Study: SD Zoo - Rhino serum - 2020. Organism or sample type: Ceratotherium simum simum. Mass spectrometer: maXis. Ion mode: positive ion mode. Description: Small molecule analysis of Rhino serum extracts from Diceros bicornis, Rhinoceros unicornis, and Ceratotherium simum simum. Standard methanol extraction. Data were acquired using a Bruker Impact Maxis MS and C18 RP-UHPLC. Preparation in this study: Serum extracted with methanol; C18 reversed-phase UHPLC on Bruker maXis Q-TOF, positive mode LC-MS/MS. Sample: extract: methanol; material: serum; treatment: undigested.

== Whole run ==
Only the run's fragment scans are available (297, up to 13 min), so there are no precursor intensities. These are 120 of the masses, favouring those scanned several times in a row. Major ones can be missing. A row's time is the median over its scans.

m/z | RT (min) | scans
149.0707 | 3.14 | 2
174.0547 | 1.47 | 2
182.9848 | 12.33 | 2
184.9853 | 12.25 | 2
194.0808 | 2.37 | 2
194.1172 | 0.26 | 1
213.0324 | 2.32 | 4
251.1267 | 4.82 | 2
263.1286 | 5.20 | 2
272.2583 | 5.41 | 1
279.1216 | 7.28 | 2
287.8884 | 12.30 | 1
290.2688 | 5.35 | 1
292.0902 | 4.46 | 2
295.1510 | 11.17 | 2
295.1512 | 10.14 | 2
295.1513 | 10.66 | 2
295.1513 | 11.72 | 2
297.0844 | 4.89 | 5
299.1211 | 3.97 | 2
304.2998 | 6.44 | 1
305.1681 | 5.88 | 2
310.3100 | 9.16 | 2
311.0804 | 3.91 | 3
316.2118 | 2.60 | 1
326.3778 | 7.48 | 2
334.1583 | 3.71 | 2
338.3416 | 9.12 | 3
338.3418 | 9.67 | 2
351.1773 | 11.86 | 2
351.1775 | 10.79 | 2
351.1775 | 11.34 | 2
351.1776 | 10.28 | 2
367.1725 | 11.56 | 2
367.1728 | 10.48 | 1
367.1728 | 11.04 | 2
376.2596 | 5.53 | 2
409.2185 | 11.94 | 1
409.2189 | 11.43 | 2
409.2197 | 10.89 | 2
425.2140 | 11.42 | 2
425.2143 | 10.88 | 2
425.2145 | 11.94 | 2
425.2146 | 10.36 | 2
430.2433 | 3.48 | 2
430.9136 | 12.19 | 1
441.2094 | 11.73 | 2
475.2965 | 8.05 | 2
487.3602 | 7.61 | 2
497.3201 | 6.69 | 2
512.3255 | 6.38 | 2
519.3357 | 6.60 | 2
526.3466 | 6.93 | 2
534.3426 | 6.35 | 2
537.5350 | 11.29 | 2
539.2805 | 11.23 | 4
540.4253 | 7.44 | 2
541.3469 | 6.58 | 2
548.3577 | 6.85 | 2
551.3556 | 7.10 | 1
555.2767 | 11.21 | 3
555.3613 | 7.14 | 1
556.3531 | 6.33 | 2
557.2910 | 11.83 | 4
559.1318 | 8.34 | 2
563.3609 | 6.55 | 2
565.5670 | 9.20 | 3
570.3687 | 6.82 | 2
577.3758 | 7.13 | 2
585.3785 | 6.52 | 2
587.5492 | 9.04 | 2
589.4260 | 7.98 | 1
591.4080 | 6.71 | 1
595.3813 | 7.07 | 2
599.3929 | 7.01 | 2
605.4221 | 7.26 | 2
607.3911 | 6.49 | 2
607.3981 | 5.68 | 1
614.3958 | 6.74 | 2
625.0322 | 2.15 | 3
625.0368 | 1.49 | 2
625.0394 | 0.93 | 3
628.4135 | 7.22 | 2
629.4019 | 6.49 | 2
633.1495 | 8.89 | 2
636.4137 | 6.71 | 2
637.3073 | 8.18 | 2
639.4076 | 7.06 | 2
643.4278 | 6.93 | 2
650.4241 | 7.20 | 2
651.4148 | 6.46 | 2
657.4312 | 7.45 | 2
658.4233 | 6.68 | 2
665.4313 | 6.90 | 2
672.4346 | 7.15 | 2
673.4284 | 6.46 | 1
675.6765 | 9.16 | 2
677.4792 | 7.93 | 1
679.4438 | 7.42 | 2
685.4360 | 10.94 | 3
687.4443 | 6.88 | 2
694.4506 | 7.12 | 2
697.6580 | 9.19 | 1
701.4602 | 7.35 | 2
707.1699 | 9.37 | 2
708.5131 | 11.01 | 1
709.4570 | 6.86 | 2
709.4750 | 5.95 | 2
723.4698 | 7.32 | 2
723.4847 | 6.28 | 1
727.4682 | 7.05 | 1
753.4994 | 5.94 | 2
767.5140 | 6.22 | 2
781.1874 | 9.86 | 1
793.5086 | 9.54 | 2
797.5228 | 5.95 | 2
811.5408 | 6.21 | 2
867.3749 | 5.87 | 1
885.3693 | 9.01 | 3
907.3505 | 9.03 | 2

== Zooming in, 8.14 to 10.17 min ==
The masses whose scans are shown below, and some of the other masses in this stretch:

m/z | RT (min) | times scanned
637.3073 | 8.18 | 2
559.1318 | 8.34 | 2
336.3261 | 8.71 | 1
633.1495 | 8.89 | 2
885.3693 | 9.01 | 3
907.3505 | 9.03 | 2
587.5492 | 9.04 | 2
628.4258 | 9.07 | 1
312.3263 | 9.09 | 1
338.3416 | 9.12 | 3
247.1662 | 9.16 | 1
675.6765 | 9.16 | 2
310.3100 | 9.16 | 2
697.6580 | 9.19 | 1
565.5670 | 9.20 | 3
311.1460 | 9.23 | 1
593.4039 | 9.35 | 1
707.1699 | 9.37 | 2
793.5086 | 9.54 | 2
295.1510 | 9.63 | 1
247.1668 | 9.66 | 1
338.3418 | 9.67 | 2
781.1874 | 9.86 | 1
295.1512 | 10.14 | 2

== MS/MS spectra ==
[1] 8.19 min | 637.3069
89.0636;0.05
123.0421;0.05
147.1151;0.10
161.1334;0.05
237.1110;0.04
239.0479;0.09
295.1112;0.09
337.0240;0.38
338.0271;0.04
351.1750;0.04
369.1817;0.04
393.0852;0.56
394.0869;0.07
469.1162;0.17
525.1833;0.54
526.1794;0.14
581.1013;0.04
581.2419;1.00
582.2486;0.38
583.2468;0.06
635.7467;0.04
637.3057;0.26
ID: Ion formula probably C33H51O8P2+.
Assigned peaks: 637.3057 = C33H51O8P2+ (precursor) | 582.2486 = C29H44O8P2+• | 581.2419 = C29H43O8P2+ loss of C4H8 | 525.1833 = C25H35O8P2+ | 469.1162 = C21H27O8P2+ | 393.0852 = C15H23O8P2+ | 337.0240 = C11H15O8P2+ | 161.1334 = C12H17+
Candidates for C33H50O8P2 [M+H]+, with the chance of each: 0.47 CC(C)(C)c1ccc(OP2(=O)OCC3(CO2)COP(=O)(Oc2ccc(C(C)(C)C)cc2C(C)(C)C)OC3)c(C(C)(C)C)c1 | 0.53 something else

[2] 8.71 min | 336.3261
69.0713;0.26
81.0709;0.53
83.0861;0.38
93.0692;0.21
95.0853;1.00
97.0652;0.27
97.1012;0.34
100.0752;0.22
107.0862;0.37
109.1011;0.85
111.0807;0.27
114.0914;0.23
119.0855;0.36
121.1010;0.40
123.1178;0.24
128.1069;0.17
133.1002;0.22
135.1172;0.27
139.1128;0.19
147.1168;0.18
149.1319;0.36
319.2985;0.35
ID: The ion is C22H42NO+.
Assigned peaks: 319.2985 = C22H39O+ loss of NH3 | 149.1319 = C11H17+ | 147.1168 = C11H15+ | 139.1128 = C9H15O+ | 135.1172 = C10H15+ | 133.1002 = C10H13+ | 128.1069 = C7H14NO+ | 123.1178 = C9H15+ | 121.1010 = C9H13+ | 119.0855 = C9H11+ | 114.0914 = C6H12NO+ | 111.0807 = C7H11O+ | 109.1011 = C8H13+ | 107.0862 = C8H11+ | 100.0752 = C5H10NO+ | 97.1012 = C7H13+ | 97.0652 = C6H9O+ | 95.0853 = C7H11+ | 93.0692 = C7H9+ | 83.0861 = C6H11+ | 81.0709 = C6H9+

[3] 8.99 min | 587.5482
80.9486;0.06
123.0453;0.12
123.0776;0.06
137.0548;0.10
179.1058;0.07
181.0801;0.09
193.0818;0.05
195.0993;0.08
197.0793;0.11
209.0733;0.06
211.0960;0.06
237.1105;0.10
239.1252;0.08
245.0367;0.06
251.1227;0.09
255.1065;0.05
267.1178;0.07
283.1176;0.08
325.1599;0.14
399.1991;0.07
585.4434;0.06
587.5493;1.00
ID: Ion formula probably C36H72N2NaO2+. Another ion of the same compound would help confirm this.

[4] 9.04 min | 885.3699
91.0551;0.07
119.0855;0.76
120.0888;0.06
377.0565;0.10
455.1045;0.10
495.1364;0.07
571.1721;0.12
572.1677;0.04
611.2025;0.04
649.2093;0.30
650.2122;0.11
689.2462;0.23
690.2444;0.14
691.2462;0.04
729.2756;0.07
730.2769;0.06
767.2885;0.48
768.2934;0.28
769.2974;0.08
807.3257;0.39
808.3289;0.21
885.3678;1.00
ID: Tentatively CC(C)(c1ccccc1)c1ccc(OP2(=O)OCC3(CO2)COP(=O)(Oc2ccc(C(C)(C)c4ccccc4)cc2C(C)(C)c2ccccc2)OC3)c(C(C)(C)c2ccccc2)c1 (C53H58O8P2, [M+H]+).
Assigned peaks: 885.3678 = C53H59O8P2+ (precursor) | 808.3289 = C47H54O8P2+• | 807.3257 = C47H53O8P2+ loss of C6H6 | 729.2756 = C41H47O8P2+ | 690.2444 = C45H40O3P2+• | 611.2025 = C39H32O5P+ | 119.0855 = C9H11+ | 91.0551 = C7H7+
Candidates for C53H58O8P2 [M+H]+, with the chance of each: 0.55 CC(C)(c1ccccc1)c1ccc(OP2(=O)OCC3(CO2)COP(=O)(Oc2ccc(C(C)(C)c4ccccc4)cc2C(C)(C)c2ccccc2)OC3)c(C(C)(C)c2ccccc2)c1 | 0.45 something else

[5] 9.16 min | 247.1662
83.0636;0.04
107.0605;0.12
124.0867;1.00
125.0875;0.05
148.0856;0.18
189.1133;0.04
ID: Ion formula probably C12H19N6+.
Assigned peaks: 124.0867 = C6H10N3+ | 107.0605 = C6H7N2+

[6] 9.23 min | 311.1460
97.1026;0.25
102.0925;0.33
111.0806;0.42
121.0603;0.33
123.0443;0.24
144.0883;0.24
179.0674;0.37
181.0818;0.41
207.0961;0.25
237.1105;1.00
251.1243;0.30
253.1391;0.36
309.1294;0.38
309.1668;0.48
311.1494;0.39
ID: Ion formula probably C14H24NaO6+. This scan alone may not settle the call.

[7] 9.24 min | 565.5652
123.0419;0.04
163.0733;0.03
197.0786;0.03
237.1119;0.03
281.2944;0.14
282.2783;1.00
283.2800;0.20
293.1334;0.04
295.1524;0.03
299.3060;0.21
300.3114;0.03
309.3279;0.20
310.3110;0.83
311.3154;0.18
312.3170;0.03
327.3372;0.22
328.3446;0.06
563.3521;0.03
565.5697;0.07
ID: Likely N-[2-(hexadecanoylamino)ethyl]octadecanamide, CCCCCCCCCCCCCCCCCC(=O)NCCNC(=O)CCCCCCCCCCCCCCC or a close isomer (C36H72N2O2, [M+H]+).
Assigned peaks: 565.5697 = C36H73N2O2+ (precursor) | 327.3372 = C20H43N2O+ | 310.3110 = C20H40NO+ | 309.3279 = C20H41N2+ | 299.3060 = C18H39N2O+ | 282.2783 = C18H36NO+ | 281.2944 = C18H37N2+

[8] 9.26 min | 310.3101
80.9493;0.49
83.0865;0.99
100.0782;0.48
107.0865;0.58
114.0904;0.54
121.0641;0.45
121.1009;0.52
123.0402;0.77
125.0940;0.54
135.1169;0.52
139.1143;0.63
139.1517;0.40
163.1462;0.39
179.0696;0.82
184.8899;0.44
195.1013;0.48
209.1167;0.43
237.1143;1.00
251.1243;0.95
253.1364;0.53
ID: Ion formula probably C20H40NO+. This scan alone may not settle the call. Much of the strong signal is not assigned to this ion.

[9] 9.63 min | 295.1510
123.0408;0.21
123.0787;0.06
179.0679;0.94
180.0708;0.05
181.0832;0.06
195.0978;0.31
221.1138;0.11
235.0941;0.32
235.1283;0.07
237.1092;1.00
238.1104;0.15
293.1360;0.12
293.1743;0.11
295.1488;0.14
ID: Ion formula probably C14H24NaO5+.
Assigned peaks: 295.1488 = C14H24NaO5+ (precursor) | 237.1092 = C11H18NaO4+ loss of C3H6O | 235.0941 = C11H16NaO4+ loss of C3H8O | 221.1138 = C11H18NaO3+ loss of C3H6O2 | 181.0832 = C8H14NaO3+ | 179.0679 = C8H12NaO3+ | 123.0787 = C6H12NaO+ | 123.0408 = C5H8NaO2+
Candidates for C14H24O5 [M+Na]+, with the chance of each: 0.16 1,2-bis[(4S)-2,2-dimethyl-1,3-dioxolan-4-yl]but-3-en-2-ol, C=CC(O)(CC1COC(C)(C)O1)C1COC(C)(C)O1 | 0.84 something else

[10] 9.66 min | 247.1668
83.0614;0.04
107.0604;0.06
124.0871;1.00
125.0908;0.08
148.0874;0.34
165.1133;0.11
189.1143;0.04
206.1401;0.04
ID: Ion formula probably C12H19N6+.
Assigned peaks: 206.1401 = C10H16N5+ loss of C2H3N | 165.1133 = C8H13N4+ loss of C4H6N2 | 148.0874 = C8H10N3+ loss of C4H9N3 | 124.0871 = C6H10N3+ | 107.0604 = C6H7N2+

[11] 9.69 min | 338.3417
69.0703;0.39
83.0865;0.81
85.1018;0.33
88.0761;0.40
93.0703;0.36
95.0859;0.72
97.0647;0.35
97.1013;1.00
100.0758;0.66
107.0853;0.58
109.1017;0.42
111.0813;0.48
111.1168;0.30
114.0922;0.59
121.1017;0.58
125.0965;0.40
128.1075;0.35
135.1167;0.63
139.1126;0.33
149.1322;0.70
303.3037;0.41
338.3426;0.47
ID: C22H44NO+; most likely C22H43NO as [M+H]+. No structure assigned. Class: Fatty Acyls.
Assigned peaks: 338.3426 = C22H44NO+ (precursor) | 303.3037 = C22H39+ loss of H2O + NH3 | 149.1322 = C11H17+ | 139.1126 = C9H15O+ | 135.1167 = C10H15+ | 128.1075 = C7H14NO+ | 125.0965 = C8H13O+ | 121.1017 = C9H13+ | 114.0922 = C6H12NO+ | 111.1168 = C8H15+ | 111.0813 = C7H11O+ | 109.1017 = C8H13+ | 107.0853 = C8H11+ | 100.0758 = C5H10NO+ | 97.1013 = C7H13+ | 97.0647 = C6H9O+ | 95.0859 = C7H11+ | 93.0703 = C7H9+ | 88.0761 = C4H10NO+ | 85.1018 = C6H13+ | 83.0865 = C6H11+ | 69.0703 = C5H9+

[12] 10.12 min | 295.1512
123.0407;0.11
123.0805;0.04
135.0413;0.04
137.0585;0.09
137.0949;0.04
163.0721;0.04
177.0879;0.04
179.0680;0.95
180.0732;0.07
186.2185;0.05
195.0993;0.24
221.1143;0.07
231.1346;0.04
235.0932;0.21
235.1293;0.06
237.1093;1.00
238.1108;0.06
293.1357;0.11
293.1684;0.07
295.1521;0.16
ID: Ion formula probably C14H24NaO5+.
Assigned peaks: 295.1521 = C14H24NaO5+ (precursor) | 237.1093 = C11H18NaO4+ loss of C3H6O | 235.1293 = C12H20NaO3+ loss of C2H4O2 | 235.0932 = C11H16NaO4+ loss of C3H8O | 221.1143 = C11H18NaO3+ loss of C3H6O2 | 195.0993 = C9H16NaO3+ | 179.0680 = C8H12NaO3+ | 177.0879 = C9H14NaO2+ | 163.0721 = C8H12NaO2+ | 137.0585 = C6H10NaO2+ | 123.0407 = C5H8NaO2+
Candidates for C14H24O5 [M+Na]+, with the chance of each: 0.16 1,2-bis[(4S)-2,2-dimethyl-1,3-dioxolan-4-yl]but-3-en-2-ol, C=CC(O)(CC1COC(C)(C)O1)C1COC(C)(C)O1 | 0.84 something else

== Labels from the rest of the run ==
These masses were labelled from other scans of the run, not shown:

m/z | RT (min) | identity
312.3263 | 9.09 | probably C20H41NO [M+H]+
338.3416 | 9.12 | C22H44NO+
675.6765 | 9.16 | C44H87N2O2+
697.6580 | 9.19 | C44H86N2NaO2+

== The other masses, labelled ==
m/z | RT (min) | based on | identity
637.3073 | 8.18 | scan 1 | tentatively C33H51O8P2+
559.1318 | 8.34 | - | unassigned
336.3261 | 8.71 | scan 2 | C22H42NO+
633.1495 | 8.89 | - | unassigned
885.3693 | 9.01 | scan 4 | tentatively CC(C)(c1ccccc1)c1ccc(OP2(=O)OCC3(CO2)COP(=O)(Oc2ccc(C(C)(C)c4ccccc4)cc2C(C)(C)c2ccccc2)OC3)c(C(C)(C)c2ccccc2)c1, C53H58O8P2 [M+H]+, usually a lab contaminant
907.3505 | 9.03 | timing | probably [M+Na]+ of the molecule that gives 885.3693 (C53H58O8P2), usually a lab contaminant
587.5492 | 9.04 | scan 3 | tentatively C36H72N2NaO2+
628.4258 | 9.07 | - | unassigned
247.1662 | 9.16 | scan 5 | tentatively C12H19N6+
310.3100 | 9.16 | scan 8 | tentatively C20H40NO+ (the spectrum may be mixed)
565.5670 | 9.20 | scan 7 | likely N-[2-(hexadecanoylamino)ethyl]octadecanamide or an isomer, C36H72N2O2 [M+H]+, usually a lab contaminant
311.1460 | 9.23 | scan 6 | tentatively C14H24NaO6+
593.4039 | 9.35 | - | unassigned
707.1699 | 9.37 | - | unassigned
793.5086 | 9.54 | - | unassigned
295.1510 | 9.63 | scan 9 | tentatively C14H24NaO5+
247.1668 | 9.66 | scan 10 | tentatively C12H19N6+
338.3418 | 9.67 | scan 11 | probably C22H43NO [M+H]+
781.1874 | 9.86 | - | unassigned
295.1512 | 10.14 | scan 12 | tentatively C14H24NaO5+

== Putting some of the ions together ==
- At 9.01 min, 2 masses probably come from one molecule, tentatively CC(C)(c1ccccc1)c1ccc(OP2(=O)OCC3(CO2)COP(=O)(Oc2ccc(C(C)(C)c4ccccc4)cc2C(C)(C)c2ccccc2)OC3)c(C(C)(C)c2ccccc2)c1 (C53H58O8P2), usually a lab contaminant: 885.3693 [M+H]+ and 907.3505 [M+Na]+.